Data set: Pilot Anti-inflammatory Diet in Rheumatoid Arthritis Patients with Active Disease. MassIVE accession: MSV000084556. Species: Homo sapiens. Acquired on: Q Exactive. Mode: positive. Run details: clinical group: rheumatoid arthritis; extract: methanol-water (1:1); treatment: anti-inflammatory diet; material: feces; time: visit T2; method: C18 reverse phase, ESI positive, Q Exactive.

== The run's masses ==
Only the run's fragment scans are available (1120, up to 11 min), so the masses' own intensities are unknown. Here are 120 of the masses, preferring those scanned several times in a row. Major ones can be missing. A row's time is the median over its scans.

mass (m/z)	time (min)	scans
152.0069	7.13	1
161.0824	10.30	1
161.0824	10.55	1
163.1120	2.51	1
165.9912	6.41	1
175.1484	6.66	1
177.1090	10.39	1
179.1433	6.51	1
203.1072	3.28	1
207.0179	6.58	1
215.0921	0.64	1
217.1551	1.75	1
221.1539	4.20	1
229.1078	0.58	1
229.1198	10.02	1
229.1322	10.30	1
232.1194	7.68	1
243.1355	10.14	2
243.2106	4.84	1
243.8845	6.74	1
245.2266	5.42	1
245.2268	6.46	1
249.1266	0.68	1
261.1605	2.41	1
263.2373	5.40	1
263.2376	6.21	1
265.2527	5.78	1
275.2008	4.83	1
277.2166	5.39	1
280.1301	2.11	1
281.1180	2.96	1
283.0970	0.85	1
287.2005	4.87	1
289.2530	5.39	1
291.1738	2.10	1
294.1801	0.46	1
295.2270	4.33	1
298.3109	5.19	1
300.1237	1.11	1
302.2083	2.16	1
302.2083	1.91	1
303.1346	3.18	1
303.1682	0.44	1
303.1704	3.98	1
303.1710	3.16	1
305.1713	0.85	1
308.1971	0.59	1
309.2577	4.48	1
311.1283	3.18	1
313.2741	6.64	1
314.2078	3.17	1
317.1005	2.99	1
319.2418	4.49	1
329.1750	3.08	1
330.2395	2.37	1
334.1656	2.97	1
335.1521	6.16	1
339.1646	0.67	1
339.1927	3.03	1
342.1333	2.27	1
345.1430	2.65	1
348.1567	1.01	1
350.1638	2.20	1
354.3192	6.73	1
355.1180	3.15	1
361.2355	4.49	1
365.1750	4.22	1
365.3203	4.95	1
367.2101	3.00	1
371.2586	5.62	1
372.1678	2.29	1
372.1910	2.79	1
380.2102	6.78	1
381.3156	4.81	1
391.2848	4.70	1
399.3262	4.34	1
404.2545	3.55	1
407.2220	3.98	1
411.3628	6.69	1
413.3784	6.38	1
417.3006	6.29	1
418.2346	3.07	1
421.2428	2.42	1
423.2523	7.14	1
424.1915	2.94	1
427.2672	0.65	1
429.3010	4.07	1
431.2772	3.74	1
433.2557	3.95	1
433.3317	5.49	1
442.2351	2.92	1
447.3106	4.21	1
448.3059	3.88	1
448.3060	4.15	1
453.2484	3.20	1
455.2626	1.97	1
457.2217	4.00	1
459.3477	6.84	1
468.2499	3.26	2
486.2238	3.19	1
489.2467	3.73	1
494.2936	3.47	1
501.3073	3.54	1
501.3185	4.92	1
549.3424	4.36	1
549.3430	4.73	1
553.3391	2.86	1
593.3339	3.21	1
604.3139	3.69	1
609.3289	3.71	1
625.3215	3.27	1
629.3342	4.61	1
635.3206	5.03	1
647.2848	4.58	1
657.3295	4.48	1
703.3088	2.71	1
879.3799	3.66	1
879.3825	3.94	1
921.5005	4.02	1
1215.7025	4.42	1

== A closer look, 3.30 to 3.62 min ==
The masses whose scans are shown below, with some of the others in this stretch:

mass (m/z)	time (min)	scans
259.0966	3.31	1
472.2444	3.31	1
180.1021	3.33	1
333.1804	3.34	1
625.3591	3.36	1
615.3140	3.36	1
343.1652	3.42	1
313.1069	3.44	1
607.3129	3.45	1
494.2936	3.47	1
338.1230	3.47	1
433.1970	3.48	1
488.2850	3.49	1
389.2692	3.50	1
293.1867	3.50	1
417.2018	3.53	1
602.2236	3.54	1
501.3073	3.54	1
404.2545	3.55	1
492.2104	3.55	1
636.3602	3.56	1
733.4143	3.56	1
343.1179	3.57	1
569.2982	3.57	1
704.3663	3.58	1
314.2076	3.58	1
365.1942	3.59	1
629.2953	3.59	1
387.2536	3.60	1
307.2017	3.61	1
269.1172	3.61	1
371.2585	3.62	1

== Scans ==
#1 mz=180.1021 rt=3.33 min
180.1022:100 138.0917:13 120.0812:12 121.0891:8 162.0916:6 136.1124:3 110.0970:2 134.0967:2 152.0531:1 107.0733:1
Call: The ion is C10H14NO2+. Confidence 0.99.
Peak formulas, by exact mass: 180.1022 C10H14NO2+ (precursor); 162.0916 C10H12NO+ (H2O lost); 138.0917 C8H12NO+ (C2H2O lost); 136.1124 C9H14N+ (CO2 lost); 134.0967 C9H12N+ (CH2O2 lost); 121.0891 C8H11N+•; 120.0812 C8H10N+ (C2H4O2 lost); 110.0970 C7H12N+ (C3H2O2 lost)

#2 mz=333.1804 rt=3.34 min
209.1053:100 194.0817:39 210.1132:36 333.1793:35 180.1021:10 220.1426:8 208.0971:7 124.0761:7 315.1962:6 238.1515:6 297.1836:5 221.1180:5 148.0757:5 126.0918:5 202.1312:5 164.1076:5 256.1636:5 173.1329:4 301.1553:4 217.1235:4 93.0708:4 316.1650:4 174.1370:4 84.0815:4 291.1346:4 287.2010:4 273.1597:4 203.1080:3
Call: Best ion formula, uncertain: C18H25N2O4+. Confidence 0.52.
Peak formulas, by exact mass: 333.1793 C18H25N2O4+ (precursor); 301.1553 C17H21N2O3+ (CH4O lost); 221.1180 C13H17O3+; 217.1235 C14H17O2+; 210.1132 C11H16NO3+; 209.1053 C11H15NO3+•; 208.0971 C11H14NO3+; 194.0817 C10H12NO3+; 180.1021 C10H14NO2+; 173.1329 C13H17+; 164.1076 C10H14NO+; 148.0757 C9H10NO+; 126.0918 C7H12NO+; 124.0761 C7H10NO+; 93.0708 C7H9+; 84.0815 C5H10N+

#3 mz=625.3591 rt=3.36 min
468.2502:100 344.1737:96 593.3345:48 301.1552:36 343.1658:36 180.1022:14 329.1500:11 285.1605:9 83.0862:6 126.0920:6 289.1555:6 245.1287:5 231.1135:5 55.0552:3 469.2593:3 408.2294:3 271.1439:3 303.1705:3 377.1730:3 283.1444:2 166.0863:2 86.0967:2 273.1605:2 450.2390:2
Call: Ion C34H49N4O7+, likely [M+H]+ of C34H48N4O7; structure open. Confidence 0.97. Class: Tetrapyrroles and derivatives.
Peak formulas, by exact mass: 593.3345 C33H45N4O6+ (CH4O lost); 468.2502 C26H34N3O5+; 344.1737 C19H24N2O4+•; 343.1658 C19H23N2O4+; 329.1500 C18H21N2O4+; 301.1552 C17H21N2O3+; 289.1555 C16H21N2O3+; 285.1605 C17H21N2O2+; 245.1287 C14H17N2O2+; 231.1135 C13H15N2O2+; 180.1022 C10H14NO2+; 126.0920 C7H12NO+; 83.0862 C6H11+

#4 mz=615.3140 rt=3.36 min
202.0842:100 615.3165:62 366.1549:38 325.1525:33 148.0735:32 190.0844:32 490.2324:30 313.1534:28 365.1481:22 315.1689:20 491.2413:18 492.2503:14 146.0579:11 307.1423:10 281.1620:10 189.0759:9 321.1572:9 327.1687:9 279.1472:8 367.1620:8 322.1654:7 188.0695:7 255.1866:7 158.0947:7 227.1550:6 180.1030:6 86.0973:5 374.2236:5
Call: [M+Na]+ of C33H44N4O6; best candidate, uncertain: Urobilinogen, CCC1=C(C)C(Cc2[nH]c(Cc3[nH]c(CC4NC(=O)C(C)=C4CC)c(C)c3CCC(=O)O)c(CCC(=O)O)c2C)NC1=O. Confidence 0.64. Class: Tetrapyrroles and derivatives.
Chance of each structure for C33H44N4O6 [M+Na]+: 0.64 Urobilinogen, CCC1=C(C)C(Cc2[nH]c(Cc3[nH]c(CC4NC(=O)C(C)=C4CC)c(C)c3CCC(=O)O)c(CCC(=O)O)c2C)NC1=O; 0.04 CCC1=C(C)C(Cc2[nH]c(Cc3[nH]c(CC4NC(=O)C(CC)=C4C)c(C)c3CCC(=O)O)c(CCC(=O)O)c2C)NC1=O; 0.32 not listed
Peak formulas, by exact mass: 615.3165 C33H44N4NaO6+ (precursor); 491.2413 C28H36NaO6+; 490.2324 C26H33N3NaO5+; 374.2236 C24H28N3O+; 367.1620 C16H23N4O6+; 322.1654 C17H24NO5+; 315.1689 C16H24N2NaO3+; 313.1534 C16H22N2NaO3+; 307.1423 C17H20N2NaO2+; 281.1620 C13H21N4O3+; 279.1472 C16H20N2NaO+; 255.1866 C17H23N2+; 227.1550 C15H19N2+; 202.0842 C10H13NNaO2+; 190.0844 C9H13NNaO2+; 188.0695 C9H11NNaO2+; 180.1030 C10H14NO2+; 158.0947 C9H13NNa+; 148.0735 C7H11NNaO+; 146.0579 C7H9NNaO+; 86.0973 C5H12N+

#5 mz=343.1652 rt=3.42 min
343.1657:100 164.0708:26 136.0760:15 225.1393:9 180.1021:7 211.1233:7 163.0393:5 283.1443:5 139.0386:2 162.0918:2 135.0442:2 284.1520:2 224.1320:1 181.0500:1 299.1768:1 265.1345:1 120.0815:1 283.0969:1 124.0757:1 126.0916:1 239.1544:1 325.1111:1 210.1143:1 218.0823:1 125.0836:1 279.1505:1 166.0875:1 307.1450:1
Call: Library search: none. Tentative formulas, best first: C19H23N2O4+, score 0.77. The first would be C19H22N2O4 as [M+H]+. Under C19H23N2O4+: fragment formulas: 299.1768 C18H23N2O2+, 283.1443 C17H19N2O2+, 283.0969 C17H15O4+, 265.1345 C17H17N2O+, 225.1393 C15H17N2+, 211.1233 C14H15N2+, 181.0500 C9H9O4+, 180.1021 C10H14NO2+, 164.0708 C9H10NO2+, 163.0393 C9H7O3+, 162.0918 C10H12NO+, 139.0386 C7H7O3+, 136.0760 C8H10NO+, 135.0442 C8H7O2+, 126.0916 C7H12NO+, 124.0757 C7H10NO+, 120.0815 C8H10N+. Mass differences fit C2H4O2 to 283.1443, C5H8O4 to 211.1233.

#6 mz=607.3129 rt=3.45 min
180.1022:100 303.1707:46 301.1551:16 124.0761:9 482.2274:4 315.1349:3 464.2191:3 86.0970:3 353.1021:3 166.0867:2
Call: Ion C33H43N4O7+, likely [M+H]+ of C33H42N4O7; structure open. Confidence 0.88.
Peak formulas, by exact mass: 303.1707 C17H23N2O3+; 301.1551 C17H21N2O3+; 180.1022 C10H14NO2+; 124.0761 C7H10NO+

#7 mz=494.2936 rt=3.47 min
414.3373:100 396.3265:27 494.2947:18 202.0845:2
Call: Best ion formula, uncertain: C27H44NO5S+. Confidence 0.74.
Peak formulas, by exact mass: 494.2947 C27H44NO5S+ (precursor); 414.3373 C27H44NO2+ (SO3 lost); 396.3265 C27H42NO+ (H2O4S lost)

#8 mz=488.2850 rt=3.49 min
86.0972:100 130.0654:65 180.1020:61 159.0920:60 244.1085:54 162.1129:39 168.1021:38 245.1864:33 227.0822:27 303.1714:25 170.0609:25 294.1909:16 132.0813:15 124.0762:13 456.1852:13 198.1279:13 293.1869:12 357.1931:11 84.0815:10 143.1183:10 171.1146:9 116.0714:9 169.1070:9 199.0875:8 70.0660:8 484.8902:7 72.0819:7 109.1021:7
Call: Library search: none. Formula: undetermined. By mass alone: 162.1129 C7H16NO3+, 159.0920 C10H11N2+, 143.1183 C7H15N2O+, 132.0813 C9H10N+, 130.0654 C9H8N+, 124.0762 C7H10NO+, 116.0714 C5H10NO2+, 109.1021 C8H13+, 86.0972 C5H12N+, 84.0815 C5H10N+, 70.0660 C4H8N+. Possible markers: 159.0920 (tryptophan immonium), 130.0654 (indole methylene), 86.0972 (leucine or isoleucine immonium).

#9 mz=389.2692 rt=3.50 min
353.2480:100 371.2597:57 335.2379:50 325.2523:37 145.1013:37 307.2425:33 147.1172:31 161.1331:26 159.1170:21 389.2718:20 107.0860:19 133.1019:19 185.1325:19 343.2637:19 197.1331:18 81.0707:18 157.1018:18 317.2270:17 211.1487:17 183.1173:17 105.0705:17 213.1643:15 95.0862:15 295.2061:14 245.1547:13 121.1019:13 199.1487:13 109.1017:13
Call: The ion is C24H37O4+. Confidence 0.98. Class: Steroids and steroid derivatives. This scan alone may not settle the call.
Peak formulas, by exact mass: 389.2718 C24H37O4+ (precursor); 371.2597 C24H35O3+ (H2O lost); 353.2480 C24H33O2+ (2 H2O lost); 343.2637 C23H35O2+ (CH2O2 lost); 335.2379 C24H31O+ (3 H2O lost); 317.2270 C24H29+; 307.2425 C23H31+; 295.2061 C21H27O+; 245.1547 C16H21O2+; 213.1643 C16H21+; 211.1487 C16H19+; 199.1487 C15H19+; 197.1331 C15H17+; 185.1325 C14H17+; 183.1173 C14H15+; 161.1331 C12H17+; 159.1170 C12H15+; 157.1018 C12H13+; 147.1172 C11H15+; 145.1013 C11H13+; 133.1019 C10H13+; 121.1019 C9H13+; 109.1017 C8H13+; 107.0860 C8H11+; 105.0705 C8H9+; 95.0862 C7H11+; 81.0707 C6H9+

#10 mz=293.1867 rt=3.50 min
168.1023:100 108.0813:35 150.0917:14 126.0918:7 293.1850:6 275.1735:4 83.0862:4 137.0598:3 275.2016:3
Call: The ion is C16H25N2O3+. Confidence 0.98.
Peak formulas, by exact mass: 293.1850 C16H25N2O3+ (precursor); 168.1023 C9H14NO2+; 150.0917 C9H12NO+; 126.0918 C7H12NO+; 108.0813 C7H10N+

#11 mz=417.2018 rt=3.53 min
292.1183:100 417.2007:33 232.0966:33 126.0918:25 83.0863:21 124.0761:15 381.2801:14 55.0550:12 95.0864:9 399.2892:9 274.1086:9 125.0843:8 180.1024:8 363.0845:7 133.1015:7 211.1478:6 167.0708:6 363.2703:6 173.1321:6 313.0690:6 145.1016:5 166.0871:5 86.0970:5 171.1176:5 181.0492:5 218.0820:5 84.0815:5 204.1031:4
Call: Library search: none. Formula: undetermined. By mass alone: 171.1176 C13H15+, 166.0871 C9H12NO2+, 145.1016 C11H13+, 133.1015 C10H13+, 126.0918 C7H12NO+, 124.0761 C7H10NO+, 95.0864 C7H11+, 86.0970 C5H12N+, 83.0863 C6H11+, 55.0550 C4H7+.

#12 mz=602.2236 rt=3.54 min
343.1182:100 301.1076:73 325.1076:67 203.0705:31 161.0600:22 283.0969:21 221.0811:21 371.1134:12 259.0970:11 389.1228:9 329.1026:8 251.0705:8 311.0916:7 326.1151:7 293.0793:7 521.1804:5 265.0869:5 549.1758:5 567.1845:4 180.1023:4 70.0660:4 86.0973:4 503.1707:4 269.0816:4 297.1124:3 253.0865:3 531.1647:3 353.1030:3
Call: Ion C30H36NO12+, likely [M+NH4]+ of C30H32O12; structure open. Confidence 0.85.
Peak formulas, by exact mass: 549.1758 C30H29O10+ (2 H2O + NH3 lost); 521.1804 C29H29O9+; 371.1134 C20H19O7+; 343.1182 C19H19O6+; 329.1026 C18H17O6+; 325.1076 C19H17O5+; 311.0916 C18H15O5+; 301.1076 C17H17O5+; 283.0969 C17H15O4+; 265.0869 C17H13O3+; 259.0970 C15H15O4+; 251.0705 C16H11O3+; 221.0811 C12H13O4+; 203.0705 C12H11O3+; 161.0600 C10H9O2+

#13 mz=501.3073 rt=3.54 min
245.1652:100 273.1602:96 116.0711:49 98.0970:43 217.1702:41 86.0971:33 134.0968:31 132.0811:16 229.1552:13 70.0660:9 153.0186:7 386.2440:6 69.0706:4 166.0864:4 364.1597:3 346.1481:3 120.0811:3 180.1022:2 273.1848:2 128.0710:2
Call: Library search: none. Tentative formulas, best first: C27H41N4O5+, score 0.10. By mass alone: 134.0968 C9H12N+, 132.0811 C9H10N+, 116.0711 C5H10NO2+, 98.0970 C6H12N+, 86.0971 C5H12N+, 70.0660 C4H8N+. Possible markers: 86.0971 (leucine or isoleucine immonium).

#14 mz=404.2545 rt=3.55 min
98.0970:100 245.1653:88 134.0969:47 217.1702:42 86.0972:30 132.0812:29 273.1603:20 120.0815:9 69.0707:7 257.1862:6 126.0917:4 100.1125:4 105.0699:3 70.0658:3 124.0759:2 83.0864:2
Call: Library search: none. Tentative formulas, best first: C22H34N3O4+, score 0.61. The first would be C22H33N3O4 as [M+H]+. Under C22H34N3O4+: fragments: 273.1603 C16H21N2O2+, 257.1862 C13H25N2O3+, 245.1653 C15H21N2O+, 217.1702 C14H21N2+, 134.0969 C9H12N+, 132.0812 C9H10N+, 126.0917 C7H12NO+, 120.0815 C8H10N+, 98.0970 C6H12N+, 86.0972 C5H12N+, 69.0707 C5H9+.

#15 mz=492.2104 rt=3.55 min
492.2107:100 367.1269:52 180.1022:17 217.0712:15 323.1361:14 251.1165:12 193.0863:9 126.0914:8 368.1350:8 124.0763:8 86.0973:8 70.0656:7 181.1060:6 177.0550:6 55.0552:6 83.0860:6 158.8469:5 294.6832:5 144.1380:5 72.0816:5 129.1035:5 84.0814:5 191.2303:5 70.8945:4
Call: [M+H]+ of C25H28F3N3O4; best candidate, uncertain: COc1cc2c(cc1C(=O)O)nc(Nc1ccc(OC(F)(F)F)cc1)n2C1CC(C)CC(C)(C)C1. This scan alone may not settle the call. Confidence 0.53.
Chance of each structure for C25H28F3N3O4 [M+H]+: 0.53 COc1cc2c(cc1C(=O)O)nc(Nc1ccc(OC(F)(F)F)cc1)n2C1CC(C)CC(C)(C)C1; 0.47 not listed
Peak formulas, by exact mass: 492.2107 C25H29F3N3O4+ (precursor); 367.1269 C18H18F3N2O3+; 323.1361 C20H17F2N2+; 251.1165 C13H17NO4+•; 193.0863 C11H13O3+; 180.1022 C10H14NO2+; 177.0550 C10H9O3+; 144.1380 C8H18NO+; 129.1035 C6H13N2O+; 126.0914 C7H12NO+; 86.0973 C5H12N+; 84.0814 C5H10N+; 83.0860 C6H11+; 72.0816 C4H10N+; 70.0656 C4H8N+; 55.0552 C4H7+

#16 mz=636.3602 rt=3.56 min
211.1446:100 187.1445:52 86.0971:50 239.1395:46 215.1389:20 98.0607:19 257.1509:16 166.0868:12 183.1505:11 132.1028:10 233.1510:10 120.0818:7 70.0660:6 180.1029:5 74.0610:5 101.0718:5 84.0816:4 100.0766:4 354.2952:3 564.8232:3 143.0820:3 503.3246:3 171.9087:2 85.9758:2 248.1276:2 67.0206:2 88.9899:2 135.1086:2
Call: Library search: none. Formula: undetermined. By mass alone: 132.1028 C6H14NO2+, 98.0607 C5H8NO+, 86.0971 C5H12N+. Possible markers: 86.0971 (leucine or isoleucine immonium).

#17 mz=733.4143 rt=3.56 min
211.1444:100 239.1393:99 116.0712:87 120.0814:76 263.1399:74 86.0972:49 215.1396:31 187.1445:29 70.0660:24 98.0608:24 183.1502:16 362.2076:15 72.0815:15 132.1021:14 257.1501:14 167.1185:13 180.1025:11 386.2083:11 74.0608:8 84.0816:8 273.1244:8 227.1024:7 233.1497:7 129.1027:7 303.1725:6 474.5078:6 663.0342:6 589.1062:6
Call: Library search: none. Formula: undetermined. By mass alone: 167.1185 C9H15N2O+, 132.1021 C6H14NO2+, 129.1027 C6H13N2O+, 120.0814 C8H10N+, 116.0712 C5H10NO2+, 98.0608 C5H8NO+, 86.0972 C5H12N+, 84.0816 C5H10N+, 74.0608 C3H8NO+, 72.0815 C4H10N+, 70.0660 C4H8N+. Possible markers: 120.0814 (phenylalanine immonium), 86.0972 (leucine or isoleucine immonium), 70.0660 (proline immonium).

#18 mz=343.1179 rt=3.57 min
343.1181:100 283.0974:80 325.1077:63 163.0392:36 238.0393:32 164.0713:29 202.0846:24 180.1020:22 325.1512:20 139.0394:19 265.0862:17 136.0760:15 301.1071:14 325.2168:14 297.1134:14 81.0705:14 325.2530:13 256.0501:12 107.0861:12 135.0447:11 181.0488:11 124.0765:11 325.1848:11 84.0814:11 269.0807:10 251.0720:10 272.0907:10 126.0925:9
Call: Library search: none. Formula: undetermined. Mass differences fit H2O to 325.1077, C2H2O to 301.1071, CH2O2 to 297.1134, C2H4O2 to 283.0974. By mass alone: 139.0394 C7H7O3+, 136.0760 C8H10NO+, 124.0765 C7H10NO+, 107.0861 C8H11+, 84.0814 C5H10N+, 81.0705 C6H9+. Possible markers: 136.0760 (tyrosine immonium).

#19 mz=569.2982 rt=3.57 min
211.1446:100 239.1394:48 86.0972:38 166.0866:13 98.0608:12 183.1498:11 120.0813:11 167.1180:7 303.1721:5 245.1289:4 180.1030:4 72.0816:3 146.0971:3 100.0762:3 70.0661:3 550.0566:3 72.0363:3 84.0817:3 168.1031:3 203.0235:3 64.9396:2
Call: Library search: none. Formula: undetermined. By mass alone: 120.0813 C8H10N+, 98.0608 C5H8NO+, 86.0972 C5H12N+. Possible markers: 86.0972 (leucine or isoleucine immonium).

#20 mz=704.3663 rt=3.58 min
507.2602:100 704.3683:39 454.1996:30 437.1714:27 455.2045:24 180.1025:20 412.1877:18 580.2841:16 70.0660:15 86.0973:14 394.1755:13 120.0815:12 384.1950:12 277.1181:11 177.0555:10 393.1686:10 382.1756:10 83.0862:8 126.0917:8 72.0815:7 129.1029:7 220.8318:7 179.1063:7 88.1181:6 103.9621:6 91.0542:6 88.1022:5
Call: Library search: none. Formula: undetermined. By mass alone: 129.1029 C6H13N2O+, 126.0917 C7H12NO+, 120.0815 C8H10N+, 91.0542 C7H7+, 86.0973 C5H12N+, 83.0862 C6H11+, 72.0815 C4H10N+, 70.0660 C4H8N+.

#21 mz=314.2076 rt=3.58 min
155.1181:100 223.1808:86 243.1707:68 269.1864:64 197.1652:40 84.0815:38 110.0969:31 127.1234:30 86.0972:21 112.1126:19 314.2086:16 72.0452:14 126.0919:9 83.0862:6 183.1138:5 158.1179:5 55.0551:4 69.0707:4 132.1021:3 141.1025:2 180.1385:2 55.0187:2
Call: Ion C15H28N3O4+, likely [M+H]+ of C15H27N3O4; structure open. Confidence 0.82.
Peak formulas, by exact mass: 314.2086 C15H28N3O4+ (precursor); 269.1864 C14H25N2O3+ (CH3NO lost); 243.1707 C12H23N2O3+ (C3H5NO lost); 223.1808 C13H23N2O+ (C2H5NO3 lost); 197.1652 C11H21N2O+; 183.1138 C9H15N2O2+; 158.1179 C8H16NO2+; 155.1181 C8H15N2O+; 127.1234 C7H15N2+; 126.0919 C7H12NO+; 112.1126 C7H14N+; 110.0969 C7H12N+; 86.0972 C5H12N+; 84.0815 C5H10N+; 83.0862 C6H11+; 72.0452 C3H6NO+

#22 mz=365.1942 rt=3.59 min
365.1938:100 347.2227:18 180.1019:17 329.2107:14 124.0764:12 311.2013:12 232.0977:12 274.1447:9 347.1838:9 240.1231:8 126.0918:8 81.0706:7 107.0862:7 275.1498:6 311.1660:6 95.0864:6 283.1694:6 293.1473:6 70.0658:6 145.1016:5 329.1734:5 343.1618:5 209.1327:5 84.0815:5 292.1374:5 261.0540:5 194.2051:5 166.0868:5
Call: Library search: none. Formula: undetermined. Mass differences fit H2O to 347.1838, 2 H2O to 329.1734. By mass alone: 145.1016 C11H13+, 126.0918 C7H12NO+, 124.0764 C7H10NO+, 107.0862 C8H11+, 95.0864 C7H11+, 84.0815 C5H10N+, 81.0706 C6H9+, 70.0658 C4H8N+. Possible markers: 84.0815 (lysine or pipecolate immonium), 70.0658 (proline immonium).

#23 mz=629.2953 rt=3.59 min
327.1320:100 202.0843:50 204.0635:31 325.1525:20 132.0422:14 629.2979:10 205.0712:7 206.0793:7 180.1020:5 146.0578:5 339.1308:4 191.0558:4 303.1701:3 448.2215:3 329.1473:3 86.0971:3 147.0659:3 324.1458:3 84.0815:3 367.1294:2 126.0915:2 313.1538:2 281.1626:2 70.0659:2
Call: Ion C33H42N4NaO7+, likely [M+Na]+ of C33H42N4O7; structure open. Confidence 0.71. Class: Tetrapyrroles and derivatives.
Peak formulas, by exact mass: 629.2979 C33H42N4NaO7+ (precursor); 339.1308 C14H19N4O6+; 206.0793 C9H13NNaO3+; 204.0635 C9H11NNaO3+; 202.0843 C10H13NNaO2+; 180.1020 C10H14NO2+; 146.0578 C7H9NNaO+; 132.0422 C6H7NNaO+

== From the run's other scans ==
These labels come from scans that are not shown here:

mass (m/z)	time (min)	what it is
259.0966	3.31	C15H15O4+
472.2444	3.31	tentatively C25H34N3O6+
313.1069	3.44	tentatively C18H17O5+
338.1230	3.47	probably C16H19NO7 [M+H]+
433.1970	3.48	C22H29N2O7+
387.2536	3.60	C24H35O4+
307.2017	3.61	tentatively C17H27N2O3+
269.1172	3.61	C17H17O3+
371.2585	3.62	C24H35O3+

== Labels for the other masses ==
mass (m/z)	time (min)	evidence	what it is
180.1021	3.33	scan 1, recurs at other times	C10H14NO2+ (perhaps background, or a peak's tail)
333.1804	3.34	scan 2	tentatively C18H25N2O4+
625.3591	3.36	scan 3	probably C34H48N4O7 [M+H]+
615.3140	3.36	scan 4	tentatively Urobilinogen, C33H44N4O6 [M+Na]+
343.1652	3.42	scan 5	unlabelled
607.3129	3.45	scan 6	probably C33H42N4O7 [M+H]+
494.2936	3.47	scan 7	tentatively C27H44NO5S+
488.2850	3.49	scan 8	unlabelled
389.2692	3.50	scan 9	probably C24H37O4+
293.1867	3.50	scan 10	C16H25N2O3+
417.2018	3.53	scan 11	unlabelled
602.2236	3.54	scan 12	probably C30H32O12 [M+NH4]+
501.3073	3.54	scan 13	unlabelled
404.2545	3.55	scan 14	unlabelled
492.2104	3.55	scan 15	tentatively COc1cc2c(cc1C(=O)O)nc(Nc1ccc(OC(F)(F)F)cc1)n2C1CC(C)CC(C)(C)C1, C25H28F3N3O4 [M+H]+
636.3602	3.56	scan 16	unlabelled
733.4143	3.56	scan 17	unlabelled
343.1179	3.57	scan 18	unlabelled
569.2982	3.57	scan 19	unlabelled
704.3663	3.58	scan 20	unlabelled
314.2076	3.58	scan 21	probably C15H27N3O4 [M+H]+
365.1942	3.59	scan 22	unlabelled
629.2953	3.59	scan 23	probably C33H42N4O7 [M+Na]+